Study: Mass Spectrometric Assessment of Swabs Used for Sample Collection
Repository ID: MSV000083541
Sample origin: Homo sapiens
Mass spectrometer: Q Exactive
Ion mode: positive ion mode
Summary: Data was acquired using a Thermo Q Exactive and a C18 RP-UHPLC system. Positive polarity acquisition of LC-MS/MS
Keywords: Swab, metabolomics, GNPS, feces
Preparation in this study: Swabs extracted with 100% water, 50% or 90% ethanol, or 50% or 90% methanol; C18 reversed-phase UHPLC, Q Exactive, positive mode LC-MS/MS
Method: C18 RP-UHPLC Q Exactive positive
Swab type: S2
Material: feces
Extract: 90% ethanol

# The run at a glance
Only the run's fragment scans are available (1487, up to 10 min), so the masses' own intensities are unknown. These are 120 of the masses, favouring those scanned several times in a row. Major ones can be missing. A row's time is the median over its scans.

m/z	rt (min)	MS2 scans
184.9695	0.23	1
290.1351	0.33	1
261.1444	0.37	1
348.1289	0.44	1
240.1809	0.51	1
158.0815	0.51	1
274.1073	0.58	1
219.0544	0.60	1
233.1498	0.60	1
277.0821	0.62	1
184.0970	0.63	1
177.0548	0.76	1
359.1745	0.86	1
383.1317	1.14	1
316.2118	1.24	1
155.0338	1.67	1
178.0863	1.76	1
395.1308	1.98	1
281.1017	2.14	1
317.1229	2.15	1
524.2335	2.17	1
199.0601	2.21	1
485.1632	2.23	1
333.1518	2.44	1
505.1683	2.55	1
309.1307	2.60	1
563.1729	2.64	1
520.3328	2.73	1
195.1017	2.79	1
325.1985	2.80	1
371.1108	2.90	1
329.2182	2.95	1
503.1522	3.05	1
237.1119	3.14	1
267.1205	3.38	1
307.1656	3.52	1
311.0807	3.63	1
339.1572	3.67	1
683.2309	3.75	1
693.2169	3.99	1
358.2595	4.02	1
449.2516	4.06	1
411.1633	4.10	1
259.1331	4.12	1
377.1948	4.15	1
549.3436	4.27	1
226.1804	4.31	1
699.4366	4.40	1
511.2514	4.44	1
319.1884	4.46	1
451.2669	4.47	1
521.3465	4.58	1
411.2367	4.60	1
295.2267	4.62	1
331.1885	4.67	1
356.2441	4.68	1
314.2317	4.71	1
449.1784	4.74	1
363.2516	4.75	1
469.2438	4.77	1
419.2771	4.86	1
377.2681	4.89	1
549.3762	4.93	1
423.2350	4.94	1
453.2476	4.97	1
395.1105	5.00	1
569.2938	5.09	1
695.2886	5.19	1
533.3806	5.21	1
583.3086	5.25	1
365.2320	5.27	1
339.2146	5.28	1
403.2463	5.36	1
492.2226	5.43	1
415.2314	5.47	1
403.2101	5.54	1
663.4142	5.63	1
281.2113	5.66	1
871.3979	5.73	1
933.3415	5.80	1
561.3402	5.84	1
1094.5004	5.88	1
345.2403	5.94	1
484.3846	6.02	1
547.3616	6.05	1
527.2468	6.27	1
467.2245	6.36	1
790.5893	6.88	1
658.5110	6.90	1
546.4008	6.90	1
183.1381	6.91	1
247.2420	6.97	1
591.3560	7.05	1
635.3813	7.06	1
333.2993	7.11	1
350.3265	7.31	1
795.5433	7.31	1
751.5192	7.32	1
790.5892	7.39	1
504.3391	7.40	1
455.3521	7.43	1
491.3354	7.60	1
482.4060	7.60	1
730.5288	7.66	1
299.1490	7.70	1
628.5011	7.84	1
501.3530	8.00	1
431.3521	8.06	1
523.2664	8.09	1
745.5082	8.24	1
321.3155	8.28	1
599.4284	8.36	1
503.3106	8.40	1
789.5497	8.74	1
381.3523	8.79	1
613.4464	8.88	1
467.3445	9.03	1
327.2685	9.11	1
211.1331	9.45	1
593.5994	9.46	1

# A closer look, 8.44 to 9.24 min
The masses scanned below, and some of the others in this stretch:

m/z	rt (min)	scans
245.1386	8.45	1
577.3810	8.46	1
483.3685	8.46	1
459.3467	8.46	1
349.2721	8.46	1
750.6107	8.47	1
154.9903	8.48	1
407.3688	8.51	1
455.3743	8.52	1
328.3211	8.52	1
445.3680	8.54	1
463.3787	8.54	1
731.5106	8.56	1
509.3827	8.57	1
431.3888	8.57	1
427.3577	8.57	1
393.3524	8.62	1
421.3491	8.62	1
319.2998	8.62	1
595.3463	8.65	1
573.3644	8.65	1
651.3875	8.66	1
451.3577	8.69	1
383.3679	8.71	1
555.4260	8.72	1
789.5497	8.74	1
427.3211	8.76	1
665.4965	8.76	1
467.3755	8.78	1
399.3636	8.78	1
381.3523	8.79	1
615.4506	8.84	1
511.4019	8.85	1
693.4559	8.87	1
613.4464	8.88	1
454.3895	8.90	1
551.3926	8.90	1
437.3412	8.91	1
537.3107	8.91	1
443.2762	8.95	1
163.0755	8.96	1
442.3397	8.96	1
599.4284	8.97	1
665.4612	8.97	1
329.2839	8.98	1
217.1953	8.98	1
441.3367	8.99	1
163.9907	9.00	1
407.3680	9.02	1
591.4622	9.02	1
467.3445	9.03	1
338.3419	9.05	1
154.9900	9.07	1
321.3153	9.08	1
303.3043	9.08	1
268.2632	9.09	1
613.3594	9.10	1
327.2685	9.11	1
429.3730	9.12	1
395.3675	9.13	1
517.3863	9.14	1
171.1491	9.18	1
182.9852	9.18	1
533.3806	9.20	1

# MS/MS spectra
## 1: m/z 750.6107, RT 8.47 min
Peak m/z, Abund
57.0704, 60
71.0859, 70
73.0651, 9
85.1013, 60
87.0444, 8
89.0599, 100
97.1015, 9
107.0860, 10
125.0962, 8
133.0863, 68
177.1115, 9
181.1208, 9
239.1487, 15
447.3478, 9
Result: Fragments with one fitting formula: 133.0863 C6H13O3+, 125.0962 C8H13O+, 107.0860 C8H11+, 97.1015 C7H13+, 89.0599 C4H9O2+, 87.0444 C4H7O2+, 85.1013 C6H13+, 73.0651 C4H9O+, 71.0859 C5H11+, 57.0704 C4H9+. No formula scored well. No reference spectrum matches.

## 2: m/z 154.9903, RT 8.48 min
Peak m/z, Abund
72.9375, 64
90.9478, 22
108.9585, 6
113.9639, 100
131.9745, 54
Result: Likely inorganic or metal-containing ion. (p = 0.80)

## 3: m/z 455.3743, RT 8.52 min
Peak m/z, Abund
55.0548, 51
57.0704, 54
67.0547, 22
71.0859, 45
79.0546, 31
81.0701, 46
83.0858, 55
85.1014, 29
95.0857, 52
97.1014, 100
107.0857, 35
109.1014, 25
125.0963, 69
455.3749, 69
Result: Best ion formula, uncertain: C27H51O5+. (p = 0.88).
Peaks: m/z 455.3749 C27H51O5+ (precursor) | m/z 125.0963 C8H13O+ | m/z 109.1014 C8H13+ | m/z 107.0857 C8H11+ | m/z 97.1014 C7H13+ | m/z 95.0857 C7H11+ | m/z 85.1014 C6H13+ | m/z 83.0858 C6H11+ | m/z 81.0701 C6H9+ | m/z 79.0546 C6H7+ | m/z 71.0859 C5H11+ | m/z 67.0547 C5H7+ | m/z 57.0704 C4H9+ | m/z 55.0548 C4H7+

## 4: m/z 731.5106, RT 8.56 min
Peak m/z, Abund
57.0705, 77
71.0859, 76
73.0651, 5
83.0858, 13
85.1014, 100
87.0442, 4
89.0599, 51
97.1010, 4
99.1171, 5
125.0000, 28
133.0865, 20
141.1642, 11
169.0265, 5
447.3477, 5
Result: [M+H]+ of C36H75O12P; a weak lead is CCCCCCCCCCOCCOCCOCCOCCOP(=O)(O)OCCOCCOCCOCCOCCCCCCCCCC or something close to it. (p = 0.64).
Peaks: m/z 169.0265 C4H10O5P+ | m/z 141.1642 C10H21+ | m/z 133.0865 C6H13O3+ | m/z 125.0000 C2H6O4P+ | m/z 99.1171 C7H15+ | m/z 97.1010 C7H13+ | m/z 89.0599 C4H9O2+ | m/z 87.0442 C4H7O2+ | m/z 85.1014 C6H13+ | m/z 83.0858 C6H11+ | m/z 73.0651 C4H9O+ | m/z 71.0859 C5H11+ | m/z 57.0705 C4H9+

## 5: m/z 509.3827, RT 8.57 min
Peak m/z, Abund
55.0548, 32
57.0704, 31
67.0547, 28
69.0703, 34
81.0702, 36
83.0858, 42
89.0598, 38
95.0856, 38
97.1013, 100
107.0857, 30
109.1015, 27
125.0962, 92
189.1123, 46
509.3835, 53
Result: Best ion formula, uncertain: C30H53O6+. (p = 0.59).
Peaks: m/z 509.3835 C30H53O6+ (precursor) | m/z 189.1123 C9H17O4+ | m/z 125.0962 C8H13O+ | m/z 109.1015 C8H13+ | m/z 107.0857 C8H11+ | m/z 97.1013 C7H13+ | m/z 95.0856 C7H11+ | m/z 83.0858 C6H11+ | m/z 81.0702 C6H9+ | m/z 69.0703 C5H9+ | m/z 67.0547 C5H7+ | m/z 57.0704 C4H9+ | m/z 55.0548 C4H7+

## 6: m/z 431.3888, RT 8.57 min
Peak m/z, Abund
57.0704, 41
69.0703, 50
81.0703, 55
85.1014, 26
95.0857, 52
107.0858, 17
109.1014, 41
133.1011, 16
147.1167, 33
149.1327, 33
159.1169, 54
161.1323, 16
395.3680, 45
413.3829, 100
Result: Ion C29H51O2+, likely [M+H]+ of C29H50O2; structure open. (p = 0.94).
Possible structures for C29H50O2 [M+H]+ (probability): Stigmast-4-ene-3,6-diol, CCC(CCC(C)C1CCC2C3CC(O)C4=CC(O)CCC4(C)C3CCC12C)C(C)C 19% | CCC(CCC(C)C1CCC2C3CC4OC45CC(O)CCC5(C)C3CCC12C)C(C)C 4% | 24-Ethylcholest-14-ene-3,16-diol, CCC(CCC(C)C1C(O)C=C2C3CCC4CC(O)CCC4(C)C3CCC21C)C(C)C 4% | something else 73%
Peaks: m/z 395.3680 C29H47+ loss of 2 H2O | m/z 161.1323 C12H17+ | m/z 159.1169 C12H15+ | m/z 149.1327 C11H17+ | m/z 147.1167 C11H15+ | m/z 133.1011 C10H13+ | m/z 109.1014 C8H13+ | m/z 107.0858 C8H11+ | m/z 95.0857 C7H11+ | m/z 85.1014 C6H13+ | m/z 81.0703 C6H9+ | m/z 69.0703 C5H9+ | m/z 57.0704 C4H9+

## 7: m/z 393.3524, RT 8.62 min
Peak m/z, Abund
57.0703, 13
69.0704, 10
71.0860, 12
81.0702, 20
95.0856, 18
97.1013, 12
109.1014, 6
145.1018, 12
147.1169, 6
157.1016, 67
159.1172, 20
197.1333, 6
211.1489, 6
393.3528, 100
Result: Ion C29H45+, likely [M+H-2H2O]+ of C29H48O2; structure open. A better scan would help confirm this. (p = 0.72).
Peaks: m/z 393.3528 C29H45+ (precursor) | m/z 211.1489 C16H19+ | m/z 197.1333 C15H17+ | m/z 159.1172 C12H15+ | m/z 157.1016 C12H13+ | m/z 147.1169 C11H15+ | m/z 145.1018 C11H13+ | m/z 109.1014 C8H13+ | m/z 97.1013 C7H13+ | m/z 95.0856 C7H11+ | m/z 81.0702 C6H9+ | m/z 71.0860 C5H11+ | m/z 69.0704 C5H9+ | m/z 57.0703 C4H9+

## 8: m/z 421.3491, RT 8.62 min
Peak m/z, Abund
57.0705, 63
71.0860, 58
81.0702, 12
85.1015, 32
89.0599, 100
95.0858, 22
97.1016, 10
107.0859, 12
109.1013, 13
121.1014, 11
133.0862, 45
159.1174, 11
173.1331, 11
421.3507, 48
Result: Fragments with one fitting formula: 173.1331 C13H17+, 159.1174 C12H15+, 133.0862 C6H13O3+, 121.1014 C9H13+, 109.1013 C8H13+, 107.0859 C8H11+, 97.1016 C7H13+, 95.0858 C7H11+, 89.0599 C4H9O2+, 85.1015 C6H13+, 81.0702 C6H9+, 71.0860 C5H11+, 57.0705 C4H9+. No formula scored well. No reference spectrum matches.

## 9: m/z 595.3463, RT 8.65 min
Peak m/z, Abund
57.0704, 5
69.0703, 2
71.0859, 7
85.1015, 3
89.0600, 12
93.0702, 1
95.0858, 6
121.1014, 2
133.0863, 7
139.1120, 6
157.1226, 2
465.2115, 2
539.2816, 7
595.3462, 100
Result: Fragments with one fitting formula: 157.1226 C9H17O2+, 139.1120 C9H15O+, 133.0863 C6H13O3+, 121.1014 C9H13+, 95.0858 C7H11+, 93.0702 C7H9+, 89.0600 C4H9O2+, 85.1015 C6H13+, 71.0859 C5H11+, 69.0703 C5H9+, 57.0704 C4H9+. Ranked ion formulas (unconfirmed): C32H51O10+ 0.26; C30H52NaO10+ 0.17. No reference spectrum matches.

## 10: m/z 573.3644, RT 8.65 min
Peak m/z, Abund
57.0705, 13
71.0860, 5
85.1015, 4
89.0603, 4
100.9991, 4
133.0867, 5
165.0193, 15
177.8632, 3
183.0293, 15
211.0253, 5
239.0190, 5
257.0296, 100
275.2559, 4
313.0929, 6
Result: Fragments with one fitting formula: 133.0867 C6H13O3+, 71.0860 C5H11+, 57.0705 C4H9+. No formula scored well. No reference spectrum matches.

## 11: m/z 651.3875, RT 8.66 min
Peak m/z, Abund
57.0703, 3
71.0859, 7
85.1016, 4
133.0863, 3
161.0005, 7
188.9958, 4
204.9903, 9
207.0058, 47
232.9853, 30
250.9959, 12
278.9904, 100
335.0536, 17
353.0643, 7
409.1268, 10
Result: Fragments with one fitting formula: 71.0859 C5H11+. Ranked ion formulas (unconfirmed): C32H60O11P+ 0.30. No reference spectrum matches.

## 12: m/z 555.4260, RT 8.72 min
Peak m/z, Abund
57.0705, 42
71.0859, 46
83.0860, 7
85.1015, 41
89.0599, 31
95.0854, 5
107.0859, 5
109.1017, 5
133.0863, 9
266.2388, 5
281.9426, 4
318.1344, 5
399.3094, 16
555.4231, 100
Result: Ranked ion formulas (unconfirmed): C32H59O7+ 0.85. Top candidate: [M+H]+ of C32H58O7. Assuming C32H59O7+: fragments: 399.3094 C23H43O5+, 109.1017 C8H13+, 107.0859 C8H11+, 95.0854 C7H11+, 85.1015 C6H13+, 83.0860 C6H11+, 71.0859 C5H11+, 57.0705 C4H9+. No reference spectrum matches.

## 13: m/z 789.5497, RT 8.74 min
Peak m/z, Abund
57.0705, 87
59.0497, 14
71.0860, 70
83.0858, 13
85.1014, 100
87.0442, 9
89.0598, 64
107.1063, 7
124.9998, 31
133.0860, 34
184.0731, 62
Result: Fragments with one fitting formula: 133.0860 C6H13O3+, 89.0598 C4H9O2+, 87.0442 C4H7O2+, 85.1014 C6H13+, 83.0858 C6H11+, 71.0860 C5H11+, 59.0497 C3H7O+, 57.0705 C4H9+. No formula scored well. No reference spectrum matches.

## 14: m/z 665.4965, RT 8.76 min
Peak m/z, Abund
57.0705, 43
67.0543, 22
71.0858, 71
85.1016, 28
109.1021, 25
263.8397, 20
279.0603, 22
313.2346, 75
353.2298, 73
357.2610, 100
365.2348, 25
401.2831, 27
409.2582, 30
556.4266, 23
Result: Fragments with one fitting formula: 109.1021 C8H13+, 85.1016 C6H13+, 71.0858 C5H11+, 67.0543 C5H7+, 57.0705 C4H9+. No formula scored well. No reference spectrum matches.

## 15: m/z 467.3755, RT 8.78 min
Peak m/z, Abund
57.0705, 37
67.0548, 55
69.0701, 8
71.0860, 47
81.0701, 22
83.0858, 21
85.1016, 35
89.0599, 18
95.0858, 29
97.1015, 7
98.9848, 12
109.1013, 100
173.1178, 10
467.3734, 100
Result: Best ion formula, uncertain: C28H51O5+. (p = 0.81).
Peaks: m/z 467.3734 C28H51O5+ (precursor) | m/z 173.1178 C9H17O3+ | m/z 109.1013 C8H13+ | m/z 97.1015 C7H13+ | m/z 95.0858 C7H11+ | m/z 85.1016 C6H13+ | m/z 83.0858 C6H11+ | m/z 81.0701 C6H9+ | m/z 71.0860 C5H11+ | m/z 69.0701 C5H9+ | m/z 67.0548 C5H7+ | m/z 57.0705 C4H9+

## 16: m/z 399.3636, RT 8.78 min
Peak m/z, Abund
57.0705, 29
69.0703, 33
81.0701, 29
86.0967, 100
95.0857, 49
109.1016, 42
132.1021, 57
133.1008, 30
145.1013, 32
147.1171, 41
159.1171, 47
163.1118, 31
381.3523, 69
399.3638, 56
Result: Fragments with one fitting formula: 159.1171 C12H15+, 147.1171 C11H15+, 145.1013 C11H13+, 133.1008 C10H13+, 132.1021 C6H14NO2+, 109.1016 C8H13+, 95.0857 C7H11+, 86.0967 C5H12N+, 81.0701 C6H9+, 69.0703 C5H9+, 57.0705 C4H9+. No formula scored well. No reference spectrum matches.

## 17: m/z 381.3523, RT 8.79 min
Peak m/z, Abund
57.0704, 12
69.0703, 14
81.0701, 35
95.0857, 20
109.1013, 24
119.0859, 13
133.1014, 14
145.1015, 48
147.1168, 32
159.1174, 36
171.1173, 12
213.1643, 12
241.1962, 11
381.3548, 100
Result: Ranked ion formulas (unconfirmed): C28H45+ 0.78. Assuming C28H45+: fragments: 241.1962 C18H25+, 213.1643 C16H21+, 171.1173 C13H15+, 159.1174 C12H15+, 147.1168 C11H15+, 145.1015 C11H13+, 133.1014 C10H13+, 119.0859 C9H11+, 109.1013 C8H13+, 95.0857 C7H11+, 81.0701 C6H9+, 69.0703 C5H9+, 57.0704 C4H9+. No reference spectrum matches.

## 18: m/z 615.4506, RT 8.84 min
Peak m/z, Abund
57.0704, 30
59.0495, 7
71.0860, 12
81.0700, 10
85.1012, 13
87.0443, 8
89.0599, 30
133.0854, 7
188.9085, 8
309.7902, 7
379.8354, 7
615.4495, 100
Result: Fragments with one fitting formula: 89.0599 C4H9O2+, 87.0443 C4H7O2+, 85.1012 C6H13+, 81.0700 C6H9+, 71.0860 C5H11+, 59.0495 C3H7O+, 57.0704 C4H9+. No formula scored well. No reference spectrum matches.

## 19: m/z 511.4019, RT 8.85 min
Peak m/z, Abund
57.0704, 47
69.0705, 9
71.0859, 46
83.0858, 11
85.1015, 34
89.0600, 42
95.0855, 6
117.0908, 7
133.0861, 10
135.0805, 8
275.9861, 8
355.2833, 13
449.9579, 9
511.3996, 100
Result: Best ion formula, uncertain: C30H55O6+. A better scan would help confirm this. (p = 0.50).
Peaks: m/z 511.3996 C30H55O6+ (precursor) | m/z 355.2833 C21H39O4+ | m/z 135.0805 C9H11O+ | m/z 117.0908 C6H13O2+ | m/z 95.0855 C7H11+ | m/z 85.1015 C6H13+ | m/z 83.0858 C6H11+ | m/z 71.0859 C5H11+ | m/z 69.0705 C5H9+ | m/z 57.0704 C4H9+

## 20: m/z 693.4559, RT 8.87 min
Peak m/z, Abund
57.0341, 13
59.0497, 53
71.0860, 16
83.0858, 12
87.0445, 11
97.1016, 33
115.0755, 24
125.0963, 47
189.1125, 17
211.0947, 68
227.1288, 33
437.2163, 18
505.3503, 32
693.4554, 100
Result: Best ion formula, uncertain: C37H66NaO10+.
Peaks: m/z 693.4554 C37H66NaO10+ (precursor) | m/z 505.3503 C28H50NaO6+ | m/z 437.2163 C21H34NaO8+ | m/z 227.1288 C12H19O4+ | m/z 211.0947 C9H16NaO4+ | m/z 189.1125 C9H17O4+ | m/z 125.0963 C8H13O+ | m/z 115.0755 C6H11O2+ | m/z 97.1016 C7H13+ | m/z 87.0445 C4H7O2+ | m/z 83.0858 C6H11+ | m/z 71.0860 C5H11+ | m/z 59.0497 C3H7O+ | m/z 57.0341 C3H5O+

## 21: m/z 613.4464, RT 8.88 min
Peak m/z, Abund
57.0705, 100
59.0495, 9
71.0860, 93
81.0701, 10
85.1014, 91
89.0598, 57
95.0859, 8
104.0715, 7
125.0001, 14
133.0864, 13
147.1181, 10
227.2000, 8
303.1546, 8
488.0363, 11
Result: Fragments with one fitting formula: 133.0864 C6H13O3+, 104.0715 C4H10NO2+, 95.0859 C7H11+, 89.0598 C4H9O2+, 85.1014 C6H13+, 81.0701 C6H9+, 71.0860 C5H11+, 59.0495 C3H7O+, 57.0705 C4H9+. No formula scored well. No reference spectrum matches.

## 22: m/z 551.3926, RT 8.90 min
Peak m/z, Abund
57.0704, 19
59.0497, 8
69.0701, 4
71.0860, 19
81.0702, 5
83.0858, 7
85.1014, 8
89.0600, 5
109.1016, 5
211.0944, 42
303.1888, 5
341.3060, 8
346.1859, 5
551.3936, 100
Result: Best ion formula, uncertain: C30H56NaO7+.
Peaks: m/z 551.3936 C30H56NaO7+ (precursor) | m/z 341.3060 C21H41O3+ | m/z 211.0944 C9H16NaO4+ | m/z 109.1016 C8H13+ | m/z 85.1014 C6H13+ | m/z 83.0858 C6H11+ | m/z 81.0702 C6H9+ | m/z 71.0860 C5H11+ | m/z 69.0701 C5H9+ | m/z 59.0497 C3H7O+ | m/z 57.0704 C4H9+

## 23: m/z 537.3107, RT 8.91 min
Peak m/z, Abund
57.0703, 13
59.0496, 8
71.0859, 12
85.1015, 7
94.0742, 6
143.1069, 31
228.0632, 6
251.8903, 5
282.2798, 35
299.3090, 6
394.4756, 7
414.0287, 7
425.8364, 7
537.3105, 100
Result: Best ion formula, uncertain: C31H47NaO4P+. Another ion of the same compound would help confirm this.

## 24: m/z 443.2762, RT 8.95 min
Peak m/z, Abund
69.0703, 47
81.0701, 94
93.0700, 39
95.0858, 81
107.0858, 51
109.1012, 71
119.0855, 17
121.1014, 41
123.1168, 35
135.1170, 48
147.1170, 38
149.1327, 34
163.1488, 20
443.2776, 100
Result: Ion C25H40NaO5+, likely [M+Na]+ of C25H40O5; structure open. (p = 0.84).
Peaks: m/z 443.2776 C25H40NaO5+ (precursor) | m/z 163.1488 C12H19+ | m/z 149.1327 C11H17+ | m/z 147.1170 C11H15+ | m/z 135.1170 C10H15+ | m/z 123.1168 C9H15+ | m/z 121.1014 C9H13+ | m/z 119.0855 C9H11+ | m/z 109.1012 C8H13+ | m/z 107.0858 C8H11+ | m/z 95.0858 C7H11+ | m/z 93.0700 C7H9+ | m/z 81.0701 C6H9+ | m/z 69.0703 C5H9+

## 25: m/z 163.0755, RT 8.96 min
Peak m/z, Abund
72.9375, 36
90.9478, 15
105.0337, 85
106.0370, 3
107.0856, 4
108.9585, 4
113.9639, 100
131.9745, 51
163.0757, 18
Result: The ion is C10H11O2+. Some main peaks are unassigned, so the spectrum may be mixed.

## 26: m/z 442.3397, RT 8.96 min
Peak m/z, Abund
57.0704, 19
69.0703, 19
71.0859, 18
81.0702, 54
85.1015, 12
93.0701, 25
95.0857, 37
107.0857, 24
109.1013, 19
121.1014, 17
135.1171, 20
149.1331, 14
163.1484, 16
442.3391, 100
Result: Fragments with one fitting formula: 163.1484 C12H19+, 149.1331 C11H17+, 135.1171 C10H15+, 121.1014 C9H13+, 109.1013 C8H13+, 107.0857 C8H11+, 95.0857 C7H11+, 93.0701 C7H9+, 85.1015 C6H13+, 81.0702 C6H9+, 71.0859 C5H11+, 69.0703 C5H9+, 57.0704 C4H9+. No formula scored well. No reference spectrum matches.

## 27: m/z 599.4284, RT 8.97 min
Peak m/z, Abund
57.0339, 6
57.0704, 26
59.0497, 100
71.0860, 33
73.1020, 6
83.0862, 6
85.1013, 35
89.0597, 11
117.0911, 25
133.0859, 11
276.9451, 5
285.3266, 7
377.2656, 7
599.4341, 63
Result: Fragments with one fitting formula: 117.0911 C6H13O2+, 89.0597 C4H9O2+, 85.1013 C6H13+, 83.0862 C6H11+, 73.1020 C5H13+, 71.0860 C5H11+, 59.0497 C3H7O+, 57.0704 C4H9+, 57.0339 C3H5O+. No formula scored well. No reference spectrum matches.

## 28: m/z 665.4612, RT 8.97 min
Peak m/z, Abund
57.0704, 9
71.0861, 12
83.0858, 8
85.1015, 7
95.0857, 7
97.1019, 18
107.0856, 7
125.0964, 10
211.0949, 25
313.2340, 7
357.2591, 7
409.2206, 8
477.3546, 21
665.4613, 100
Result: Best ion formula, uncertain: C36H66NaO9+.
Peaks: m/z 665.4613 C36H66NaO9+ (precursor) | m/z 477.3546 C27H50NaO5+ | m/z 409.2206 C20H34NaO7+ | m/z 357.2591 C27H33+ | m/z 313.2340 C16H34NaO4+ | m/z 211.0949 C9H16NaO4+ | m/z 125.0964 C8H13O+ | m/z 107.0856 C8H11+ | m/z 97.1019 C7H13+ | m/z 95.0857 C7H11+ | m/z 85.1015 C6H13+ | m/z 83.0858 C6H11+ | m/z 71.0861 C5H11+ | m/z 57.0704 C4H9+

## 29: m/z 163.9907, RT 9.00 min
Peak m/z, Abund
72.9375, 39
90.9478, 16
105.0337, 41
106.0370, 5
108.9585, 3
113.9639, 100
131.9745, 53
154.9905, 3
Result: Likely inorganic or metal-containing ion. (p = 0.80)

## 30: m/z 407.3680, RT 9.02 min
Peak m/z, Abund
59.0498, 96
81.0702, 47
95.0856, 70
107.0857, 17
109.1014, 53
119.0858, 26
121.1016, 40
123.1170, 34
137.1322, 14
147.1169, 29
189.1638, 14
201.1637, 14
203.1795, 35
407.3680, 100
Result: The ion is C30H47+. (p = 0.97).
Peaks: m/z 407.3680 C30H47+ (precursor) | m/z 203.1795 C15H23+ | m/z 201.1637 C15H21+ | m/z 189.1638 C14H21+ | m/z 147.1169 C11H15+ | m/z 137.1322 C10H17+ | m/z 123.1170 C9H15+ | m/z 121.1016 C9H13+ | m/z 119.0858 C9H11+ | m/z 109.1014 C8H13+ | m/z 107.0857 C8H11+ | m/z 95.0856 C7H11+ | m/z 81.0702 C6H9+

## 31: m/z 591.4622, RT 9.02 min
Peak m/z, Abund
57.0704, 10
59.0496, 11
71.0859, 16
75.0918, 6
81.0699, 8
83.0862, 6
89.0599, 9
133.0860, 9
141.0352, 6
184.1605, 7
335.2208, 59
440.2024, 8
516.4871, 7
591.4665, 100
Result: Fragments with one fitting formula: 133.0860 C6H13O3+, 89.0599 C4H9O2+, 83.0862 C6H11+, 81.0699 C6H9+, 75.0918 C3H11N2+, 71.0859 C5H11+, 59.0496 C3H7O+, 57.0704 C4H9+. No formula scored well. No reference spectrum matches.

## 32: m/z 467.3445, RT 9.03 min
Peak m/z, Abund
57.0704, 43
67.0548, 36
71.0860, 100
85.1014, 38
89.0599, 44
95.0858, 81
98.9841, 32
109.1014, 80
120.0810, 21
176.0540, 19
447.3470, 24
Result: Fragments with one fitting formula: 120.0810 C8H10N+, 109.1014 C8H13+, 95.0858 C7H11+, 89.0599 C4H9O2+, 85.1014 C6H13+, 71.0860 C5H11+, 67.0548 C5H7+, 57.0704 C4H9+. No formula scored well. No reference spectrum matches.

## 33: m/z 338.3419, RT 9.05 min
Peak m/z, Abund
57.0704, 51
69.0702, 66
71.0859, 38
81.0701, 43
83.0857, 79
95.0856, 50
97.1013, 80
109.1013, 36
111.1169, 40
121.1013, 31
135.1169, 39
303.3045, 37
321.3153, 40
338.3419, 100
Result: Ion C22H44NO+, likely [M+H]+ of C22H43NO; structure open. (p = 0.96).
Peaks: m/z 338.3419 C22H44NO+ (precursor) | m/z 321.3153 C22H41O+ loss of NH3 | m/z 303.3045 C22H39+ loss of H2O + NH3 | m/z 135.1169 C10H15+ | m/z 121.1013 C9H13+ | m/z 111.1169 C8H15+ | m/z 109.1013 C8H13+ | m/z 97.1013 C7H13+ | m/z 95.0856 C7H11+ | m/z 83.0857 C6H11+ | m/z 81.0701 C6H9+ | m/z 71.0859 C5H11+ | m/z 69.0702 C5H9+ | m/z 57.0704 C4H9+

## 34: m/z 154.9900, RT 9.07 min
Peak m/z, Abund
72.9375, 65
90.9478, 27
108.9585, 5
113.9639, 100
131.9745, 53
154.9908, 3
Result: Likely inorganic or metal-containing ion. (p = 0.80)

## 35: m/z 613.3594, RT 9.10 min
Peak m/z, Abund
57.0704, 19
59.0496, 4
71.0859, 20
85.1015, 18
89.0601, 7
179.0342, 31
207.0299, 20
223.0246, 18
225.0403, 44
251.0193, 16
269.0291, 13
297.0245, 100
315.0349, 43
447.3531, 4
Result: Fragments with one fitting formula: 89.0601 C4H9O2+, 85.1015 C6H13+, 71.0859 C5H11+, 57.0704 C4H9+. Ranked ion formulas (unconfirmed): C32H53O11+ 0.45. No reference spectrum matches.

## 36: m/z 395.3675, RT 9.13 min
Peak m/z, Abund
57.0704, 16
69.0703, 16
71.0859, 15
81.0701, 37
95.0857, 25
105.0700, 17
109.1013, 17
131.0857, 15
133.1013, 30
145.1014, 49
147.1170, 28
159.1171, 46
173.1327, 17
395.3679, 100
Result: Ion C29H47+, likely [M+H-2H2O]+ of C29H50O2; structure open. (p = 0.86).
Peaks: m/z 395.3679 C29H47+ (precursor) | m/z 173.1327 C13H17+ | m/z 159.1171 C12H15+ | m/z 147.1170 C11H15+ | m/z 145.1014 C11H13+ | m/z 133.1013 C10H13+ | m/z 131.0857 C10H11+ | m/z 109.1013 C8H13+ | m/z 105.0700 C8H9+ | m/z 95.0857 C7H11+ | m/z 81.0701 C6H9+ | m/z 71.0859 C5H11+ | m/z 69.0703 C5H9+ | m/z 57.0704 C4H9+

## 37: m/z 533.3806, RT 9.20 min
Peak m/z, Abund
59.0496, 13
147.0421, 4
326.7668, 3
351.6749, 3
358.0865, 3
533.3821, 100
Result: Ion C30H54NaO6+, likely [M+Na]+ of C30H54O6; structure open. Another ion of the same compound would help confirm this. (p = 0.86).
Peaks: m/z 533.3821 C30H54NaO6+ (precursor) | m/z 147.0421 C7H8NaO2+ | m/z 59.0496 C3H7O+

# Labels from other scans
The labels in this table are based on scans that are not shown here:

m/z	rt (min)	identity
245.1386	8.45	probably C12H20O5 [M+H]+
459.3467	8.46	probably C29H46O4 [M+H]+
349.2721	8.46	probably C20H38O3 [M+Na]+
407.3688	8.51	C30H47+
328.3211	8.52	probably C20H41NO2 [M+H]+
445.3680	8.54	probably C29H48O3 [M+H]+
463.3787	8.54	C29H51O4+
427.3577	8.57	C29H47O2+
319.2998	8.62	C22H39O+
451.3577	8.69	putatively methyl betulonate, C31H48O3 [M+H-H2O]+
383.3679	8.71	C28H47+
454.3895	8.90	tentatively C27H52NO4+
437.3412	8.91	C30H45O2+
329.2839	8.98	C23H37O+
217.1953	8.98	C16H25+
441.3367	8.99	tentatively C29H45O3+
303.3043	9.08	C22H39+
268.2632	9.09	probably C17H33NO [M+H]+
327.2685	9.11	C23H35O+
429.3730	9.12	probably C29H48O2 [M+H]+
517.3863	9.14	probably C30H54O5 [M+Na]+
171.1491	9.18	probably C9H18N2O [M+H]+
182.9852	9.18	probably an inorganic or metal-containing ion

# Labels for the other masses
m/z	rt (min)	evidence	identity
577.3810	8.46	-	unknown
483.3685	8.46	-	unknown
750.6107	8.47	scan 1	unknown
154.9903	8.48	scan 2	probably an inorganic or metal-containing ion
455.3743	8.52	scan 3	tentatively C27H51O5+
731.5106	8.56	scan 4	tentatively CCCCCCCCCCOCCOCCOCCOCCOP(=O)(O)OCCOCCOCCOCCOCCCCCCCCCC or an isomer, C36H75O12P [M+H]+, usually a lab contaminant
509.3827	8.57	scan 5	tentatively C30H53O6+
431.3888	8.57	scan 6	probably C29H50O2 [M+H]+
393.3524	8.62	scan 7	probably C29H48O2 [M+H-2H2O]+
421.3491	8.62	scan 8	unknown
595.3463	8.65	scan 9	unknown
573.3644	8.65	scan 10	unknown
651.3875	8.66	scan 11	unknown
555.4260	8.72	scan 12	unknown
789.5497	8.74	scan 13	unknown
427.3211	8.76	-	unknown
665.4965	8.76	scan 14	unknown
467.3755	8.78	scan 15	tentatively C28H51O5+
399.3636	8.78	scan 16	unknown
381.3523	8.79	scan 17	unknown
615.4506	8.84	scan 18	unknown
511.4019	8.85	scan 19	tentatively C30H55O6+
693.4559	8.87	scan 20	tentatively C37H66NaO10+
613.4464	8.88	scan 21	unknown
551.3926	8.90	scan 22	tentatively C30H56NaO7+
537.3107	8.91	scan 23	tentatively C31H47NaO4P+
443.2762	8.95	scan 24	probably C25H40O5 [M+Na]+
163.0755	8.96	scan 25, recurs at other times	probably C10H11O2+ (the spectrum may be mixed) (perhaps background, or a peak's tail)
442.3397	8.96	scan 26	unknown
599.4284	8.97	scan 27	unknown
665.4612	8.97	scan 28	tentatively C36H66NaO9+
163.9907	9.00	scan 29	probably an inorganic or metal-containing ion
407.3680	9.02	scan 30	C30H47+
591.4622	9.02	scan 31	unknown
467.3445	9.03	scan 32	unknown
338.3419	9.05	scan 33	probably C22H43NO [M+H]+
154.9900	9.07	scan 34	probably an inorganic or metal-containing ion
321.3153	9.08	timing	probably [M+H-NH3]+ of the molecule that gives 338.3419 (C22H43NO)
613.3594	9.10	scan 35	unknown
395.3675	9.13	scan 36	probably C29H50O2 [M+H-2H2O]+
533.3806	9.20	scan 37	probably C30H54O6 [M+Na]+

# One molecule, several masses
- At 9.05 min, 2 masses probably come from one molecule, C22H43NO: 338.3419 [M+H]+ and 321.3153 [M+H-NH3]+.